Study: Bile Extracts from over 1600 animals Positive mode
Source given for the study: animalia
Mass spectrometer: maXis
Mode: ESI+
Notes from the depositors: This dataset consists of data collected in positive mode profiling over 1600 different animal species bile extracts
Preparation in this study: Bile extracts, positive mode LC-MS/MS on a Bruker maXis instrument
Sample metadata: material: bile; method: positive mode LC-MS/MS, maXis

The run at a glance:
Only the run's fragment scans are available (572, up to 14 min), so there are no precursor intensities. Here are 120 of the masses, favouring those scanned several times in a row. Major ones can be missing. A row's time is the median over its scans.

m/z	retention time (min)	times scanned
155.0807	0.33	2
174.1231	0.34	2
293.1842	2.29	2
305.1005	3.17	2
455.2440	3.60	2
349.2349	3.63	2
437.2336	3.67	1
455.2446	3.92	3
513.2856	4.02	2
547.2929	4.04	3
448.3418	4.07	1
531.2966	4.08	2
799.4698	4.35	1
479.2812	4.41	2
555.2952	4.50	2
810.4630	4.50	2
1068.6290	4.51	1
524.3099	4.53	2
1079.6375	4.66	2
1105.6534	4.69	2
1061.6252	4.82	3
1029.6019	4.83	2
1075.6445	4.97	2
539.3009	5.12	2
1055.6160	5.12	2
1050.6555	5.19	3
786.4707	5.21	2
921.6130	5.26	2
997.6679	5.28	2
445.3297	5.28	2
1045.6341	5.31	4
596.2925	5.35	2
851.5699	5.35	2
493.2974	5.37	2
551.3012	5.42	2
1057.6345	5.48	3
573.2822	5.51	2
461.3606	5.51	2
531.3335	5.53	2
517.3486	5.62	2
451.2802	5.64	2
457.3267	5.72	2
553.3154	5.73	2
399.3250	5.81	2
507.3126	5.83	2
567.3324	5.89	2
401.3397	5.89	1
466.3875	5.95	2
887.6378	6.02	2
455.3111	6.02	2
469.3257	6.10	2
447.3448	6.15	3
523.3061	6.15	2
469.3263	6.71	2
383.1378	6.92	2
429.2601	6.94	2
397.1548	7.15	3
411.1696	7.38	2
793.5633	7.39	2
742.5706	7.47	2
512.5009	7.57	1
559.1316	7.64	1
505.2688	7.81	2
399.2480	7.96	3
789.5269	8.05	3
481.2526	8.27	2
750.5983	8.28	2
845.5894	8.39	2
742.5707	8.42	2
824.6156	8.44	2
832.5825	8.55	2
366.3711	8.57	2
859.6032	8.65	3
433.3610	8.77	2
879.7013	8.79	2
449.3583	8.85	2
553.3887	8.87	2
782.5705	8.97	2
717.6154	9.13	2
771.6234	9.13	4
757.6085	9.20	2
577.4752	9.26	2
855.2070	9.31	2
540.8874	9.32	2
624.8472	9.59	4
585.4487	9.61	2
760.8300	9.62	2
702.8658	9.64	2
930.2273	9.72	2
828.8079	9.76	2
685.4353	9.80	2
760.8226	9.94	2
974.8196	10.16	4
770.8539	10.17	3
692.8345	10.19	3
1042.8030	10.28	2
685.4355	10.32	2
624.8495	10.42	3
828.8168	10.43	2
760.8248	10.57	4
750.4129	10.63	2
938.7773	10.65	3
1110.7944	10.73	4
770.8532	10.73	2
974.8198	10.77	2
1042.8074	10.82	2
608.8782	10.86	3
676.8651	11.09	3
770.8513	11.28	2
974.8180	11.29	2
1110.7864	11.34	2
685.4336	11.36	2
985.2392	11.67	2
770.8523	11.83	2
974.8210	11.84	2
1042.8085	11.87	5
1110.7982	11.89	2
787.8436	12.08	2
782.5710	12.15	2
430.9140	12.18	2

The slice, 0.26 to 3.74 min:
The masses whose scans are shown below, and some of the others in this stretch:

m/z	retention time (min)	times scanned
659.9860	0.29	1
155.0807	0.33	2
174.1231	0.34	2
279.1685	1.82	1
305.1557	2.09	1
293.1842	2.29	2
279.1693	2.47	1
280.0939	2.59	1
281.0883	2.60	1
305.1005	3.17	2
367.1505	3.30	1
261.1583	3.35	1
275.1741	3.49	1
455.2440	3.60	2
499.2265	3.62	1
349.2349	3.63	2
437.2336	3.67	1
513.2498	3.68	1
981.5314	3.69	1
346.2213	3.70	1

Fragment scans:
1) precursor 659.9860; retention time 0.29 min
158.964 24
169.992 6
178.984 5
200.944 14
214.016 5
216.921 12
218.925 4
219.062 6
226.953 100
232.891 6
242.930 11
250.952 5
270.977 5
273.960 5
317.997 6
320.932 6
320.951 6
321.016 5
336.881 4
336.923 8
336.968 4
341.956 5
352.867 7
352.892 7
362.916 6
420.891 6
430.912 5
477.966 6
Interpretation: Reads as inorganic or metal-containing ion. This scan alone may not settle the call.

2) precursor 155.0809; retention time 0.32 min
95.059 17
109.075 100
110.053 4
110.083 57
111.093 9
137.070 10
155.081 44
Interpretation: Ion formula C7H11N2O2+; adduct and structure open.
Ranked candidates for C7H10N2O2 [M+H]+: 2-(3,5-dimethylimidazol-4-yl)acetic acid, Cc1ncn(C)c1CC(=O)O, p=9%; 2-(2,3-dimethylimidazol-4-yl)acetic acid, Cc1ncc(CC(=O)O)n1C, p=3%; none of these, p=88%
Peaks: 155.081 = C7H11N2O2+ (precursor); 137.070 = C7H9N2O+; 111.093 = C6H11N2+; 109.075 = C6H9N2+; 95.059 = C5H7N2+

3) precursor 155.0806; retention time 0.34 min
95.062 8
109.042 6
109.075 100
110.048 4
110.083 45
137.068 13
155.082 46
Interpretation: Ion formula C7H11N2O2+; adduct and structure open.
Ranked candidates for C7H10N2O2 [M+H]+: 2-(3,5-dimethylimidazol-4-yl)acetic acid, Cc1ncn(C)c1CC(=O)O, p=9%; 2-(2,3-dimethylimidazol-4-yl)acetic acid, Cc1ncc(CC(=O)O)n1C, p=3%; none of these, p=88%
Peaks: 155.082 = C7H11N2O2+ (precursor); 109.075 = C6H9N2+

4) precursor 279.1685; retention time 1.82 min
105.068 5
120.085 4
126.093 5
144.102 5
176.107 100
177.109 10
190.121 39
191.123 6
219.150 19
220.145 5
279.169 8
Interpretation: Ion formula probably C15H23N2O3+.
Peaks: 279.169 = C15H23N2O3+ (precursor); 219.150 = C13H19N2O+; 190.121 = C12H16NO+; 176.107 = C11H14NO+; 144.102 = C7H14NO2+

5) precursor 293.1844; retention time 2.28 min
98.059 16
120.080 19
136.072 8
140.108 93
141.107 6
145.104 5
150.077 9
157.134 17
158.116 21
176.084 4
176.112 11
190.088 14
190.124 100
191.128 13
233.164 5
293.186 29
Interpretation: Ion C16H25N2O3+, likely [M+H]+ of C16H24N2O3; structure open.
Peaks: 293.186 = C16H25N2O3+ (precursor); 233.164 = C14H21N2O+; 190.124 = C12H16NO+; 158.116 = C8H16NO2+; 157.134 = C8H17N2O+; 140.108 = C8H14NO+; 120.080 = C8H10N+; 98.059 = C5H8NO+

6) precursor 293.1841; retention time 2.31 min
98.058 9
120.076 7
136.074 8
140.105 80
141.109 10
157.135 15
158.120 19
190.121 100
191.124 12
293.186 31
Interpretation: Ion C16H25N2O3+, likely [M+H]+ of C16H24N2O3; structure open.
Peaks: 293.186 = C16H25N2O3+ (precursor); 190.121 = C12H16NO+; 140.105 = C8H14NO+; 136.074 = C8H10NO+

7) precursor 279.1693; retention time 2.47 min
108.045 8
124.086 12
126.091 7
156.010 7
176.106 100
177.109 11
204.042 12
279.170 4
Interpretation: Ion formula probably C15H23N2O3+.
Peaks: 279.170 = C15H23N2O3+ (precursor); 176.106 = C11H14NO+; 126.091 = C7H12NO+; 108.045 = C6H6NO+

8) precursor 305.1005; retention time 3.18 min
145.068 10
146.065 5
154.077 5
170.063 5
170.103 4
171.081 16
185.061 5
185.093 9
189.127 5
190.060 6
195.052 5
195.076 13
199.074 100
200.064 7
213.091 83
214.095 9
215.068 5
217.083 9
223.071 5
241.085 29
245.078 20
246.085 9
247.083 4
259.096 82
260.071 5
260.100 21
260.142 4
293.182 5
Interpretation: Ion C16H17O6+, likely [M+H]+ of C16H16O6; structure open.
Peaks: 259.096 = C15H15O4+; 245.078 = C14H13O4+; 241.085 = C15H13O3+; 215.068 = C13H11O3+; 213.091 = C14H13O2+; 199.074 = C13H11O2+; 189.127 = C13H17O+; 171.081 = C12H11O+

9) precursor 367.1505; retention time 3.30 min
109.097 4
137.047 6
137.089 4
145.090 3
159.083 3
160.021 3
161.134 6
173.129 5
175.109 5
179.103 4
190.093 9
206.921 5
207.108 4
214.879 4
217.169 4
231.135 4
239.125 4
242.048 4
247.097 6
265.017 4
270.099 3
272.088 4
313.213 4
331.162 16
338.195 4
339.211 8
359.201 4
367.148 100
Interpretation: Ion formula probably C17H28KO6+. This ion alone may not settle the call.

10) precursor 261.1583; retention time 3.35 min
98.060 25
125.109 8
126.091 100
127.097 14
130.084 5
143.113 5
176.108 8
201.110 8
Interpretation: Formula candidates: C15H21N2O2+, score 0.36. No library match.

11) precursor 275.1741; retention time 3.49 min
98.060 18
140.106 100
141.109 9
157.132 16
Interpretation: Ion formula probably C16H23N2O2+.
Peaks: 157.132 = C8H17N2O+; 140.106 = C8H14NO+; 98.060 = C5H8NO+

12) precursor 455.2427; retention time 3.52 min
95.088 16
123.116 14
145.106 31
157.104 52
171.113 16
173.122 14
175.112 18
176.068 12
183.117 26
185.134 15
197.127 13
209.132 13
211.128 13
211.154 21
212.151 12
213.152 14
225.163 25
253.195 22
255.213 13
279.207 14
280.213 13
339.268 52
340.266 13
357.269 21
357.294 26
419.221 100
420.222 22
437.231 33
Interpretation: Ion formula C24H39O6S+; adduct and structure open. This scan alone may not settle the call.

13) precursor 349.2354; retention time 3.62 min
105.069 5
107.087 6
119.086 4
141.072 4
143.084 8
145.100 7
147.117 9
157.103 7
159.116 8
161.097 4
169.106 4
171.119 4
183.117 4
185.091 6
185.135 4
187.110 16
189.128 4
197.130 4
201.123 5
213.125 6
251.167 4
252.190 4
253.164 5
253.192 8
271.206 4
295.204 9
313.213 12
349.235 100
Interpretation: Ion formula C21H33O4+; adduct and structure open. Likely class: Steroids and steroid derivatives.
Ranked candidates for C21H32O4 [M+H]+: CC(=O)C1CCC2C3C(O)C=C4CC(O)CCC4(C)C3C(O)CC12C, p=5%; CC(=O)C1CC(O)C2C3CC=C4CC(O)CCC4(C)C3C(O)CC12C, p=4%; CC(=O)C1C(O)CC2C3CC=C4CC(O)CCC4(C)C3C(O)CC21C, p=4%; none of these, p=87%
Peaks: 349.235 = C21H33O4+ (precursor); 313.213 = C21H29O2+; 295.204 = C21H27O+; 271.206 = C19H27O+; 253.192 = C19H25+; 189.128 = C13H17O+; 187.110 = C13H15O+; 183.117 = C14H15+; 159.116 = C12H15+; 147.117 = C11H15+; 145.100 = C11H13+; 143.084 = C11H11+; 119.086 = C9H11+; 105.069 = C8H9+

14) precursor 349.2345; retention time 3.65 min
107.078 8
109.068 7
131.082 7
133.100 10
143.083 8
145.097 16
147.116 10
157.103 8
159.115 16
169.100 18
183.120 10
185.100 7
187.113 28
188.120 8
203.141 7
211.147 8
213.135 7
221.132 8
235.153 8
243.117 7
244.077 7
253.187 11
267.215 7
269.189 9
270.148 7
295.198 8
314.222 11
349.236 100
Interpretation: Ion formula probably C21H33O4+.

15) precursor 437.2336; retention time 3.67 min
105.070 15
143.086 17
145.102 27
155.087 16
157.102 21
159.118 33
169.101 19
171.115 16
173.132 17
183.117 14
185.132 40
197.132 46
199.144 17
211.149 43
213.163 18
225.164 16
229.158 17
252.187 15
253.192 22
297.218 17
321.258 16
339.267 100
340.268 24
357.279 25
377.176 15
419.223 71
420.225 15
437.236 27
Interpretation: Ion formula C24H37O5S+; adduct and structure open. This ion alone may not settle the call.
Peaks: 437.236 = C24H37O5S+ (precursor); 419.223 = C24H35O4S+; 377.176 = C21H29O4S+; 357.279 = C24H37O2+; 339.267 = C24H35O+; 321.258 = C21H37S+; 229.158 = C16H21O+; 225.164 = C17H21+; 213.163 = C16H21+; 211.149 = C16H19+; 197.132 = C15H17+; 185.132 = C14H17+; 183.117 = C14H15+; 173.132 = C13H17+; 169.101 = C13H13+; 159.118 = C12H15+; 157.102 = C12H13+; 155.087 = C12H11+; 145.102 = C11H13+; 143.086 = C11H11+; 105.070 = C8H9+

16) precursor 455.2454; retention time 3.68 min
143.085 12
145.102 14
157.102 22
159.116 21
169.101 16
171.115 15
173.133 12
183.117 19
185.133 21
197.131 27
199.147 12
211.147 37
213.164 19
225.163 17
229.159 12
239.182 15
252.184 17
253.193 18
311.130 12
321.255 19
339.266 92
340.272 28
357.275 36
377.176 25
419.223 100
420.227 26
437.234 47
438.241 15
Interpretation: Ion formula C24H39O6S+; adduct and structure open. Likely class: Steroids and steroid derivatives.
Peaks: 437.234 = C24H37O5S+; 419.223 = C24H35O4S+; 377.176 = C21H29O4S+; 357.275 = C24H37O2+; 311.130 = C16H23O4S+; 253.193 = C19H25+; 239.182 = C15H27S+; 229.159 = C16H21O+; 225.163 = C17H21+; 213.164 = C16H21+; 211.147 = C16H19+; 199.147 = C15H19+; 197.131 = C15H17+; 185.133 = C14H17+; 183.117 = C14H15+; 173.133 = C13H17+; 171.115 = C13H15+; 169.101 = C13H13+; 159.116 = C12H15+; 157.102 = C12H13+; 145.102 = C11H13+; 143.085 = C11H11+

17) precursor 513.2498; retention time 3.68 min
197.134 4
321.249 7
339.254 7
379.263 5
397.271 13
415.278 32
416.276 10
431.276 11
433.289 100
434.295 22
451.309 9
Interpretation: Ion C24H42NaO8S+, likely [M+Na]+ of C24H42O8S; structure open. Likely class: Steroids and steroid derivatives.
Ranked candidates for C24H42O8S [M+Na]+: CC(CCC(O)OS(=O)(=O)O)C1CCC2C3C(O)CC4CC(O)CCC4(C)C3CC(O)C12C, p=5%; CC(CCCOS(=O)(=O)O)C1CCC2C3C(O)C(O)C4CC(O)CCC4(C)C3CC(O)C12C (in silico), p=4%; CC(CC(O)COS(=O)(=O)O)C1CCC2C3C(O)CC4CC(O)CCC4(C)C3CC(O)C12C (in silico), p=3%; none of these, p=88%
Peaks: 433.289 = C24H42NaO5+; 431.276 = C24H40NaO5+; 415.278 = C24H40NaO4+; 397.271 = C21H42NaO3S+; 339.254 = C20H35O4+

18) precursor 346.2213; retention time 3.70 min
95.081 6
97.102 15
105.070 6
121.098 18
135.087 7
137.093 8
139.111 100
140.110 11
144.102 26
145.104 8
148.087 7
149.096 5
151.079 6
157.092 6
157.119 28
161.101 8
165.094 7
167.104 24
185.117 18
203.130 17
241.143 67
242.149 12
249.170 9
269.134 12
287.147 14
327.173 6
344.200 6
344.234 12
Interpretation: Losses from the precursor: C3H9N to 287.147. Fragments with one fitting formula: 97.102 C7H13+. Formula: undetermined. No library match.

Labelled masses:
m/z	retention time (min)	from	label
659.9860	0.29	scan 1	probably an inorganic or metal-containing ion
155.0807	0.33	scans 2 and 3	C7H11N2O2+
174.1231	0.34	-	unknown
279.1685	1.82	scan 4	tentatively C15H23N2O3+
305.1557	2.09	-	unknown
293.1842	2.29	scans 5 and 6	probably C16H24N2O3 [M+H]+
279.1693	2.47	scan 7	tentatively C15H23N2O3+
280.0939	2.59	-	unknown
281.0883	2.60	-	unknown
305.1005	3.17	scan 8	probably C16H16O6 [M+H]+
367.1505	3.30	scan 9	tentatively C17H28KO6+
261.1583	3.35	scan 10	unknown
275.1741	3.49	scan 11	tentatively C16H23N2O2+
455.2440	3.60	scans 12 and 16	probably C24H39O6S+
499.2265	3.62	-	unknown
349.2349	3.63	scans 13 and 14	C21H33O4+
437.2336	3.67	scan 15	probably C24H37O5S+
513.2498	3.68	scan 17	probably C24H42O8S [M+Na]+
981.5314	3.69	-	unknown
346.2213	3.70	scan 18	unknown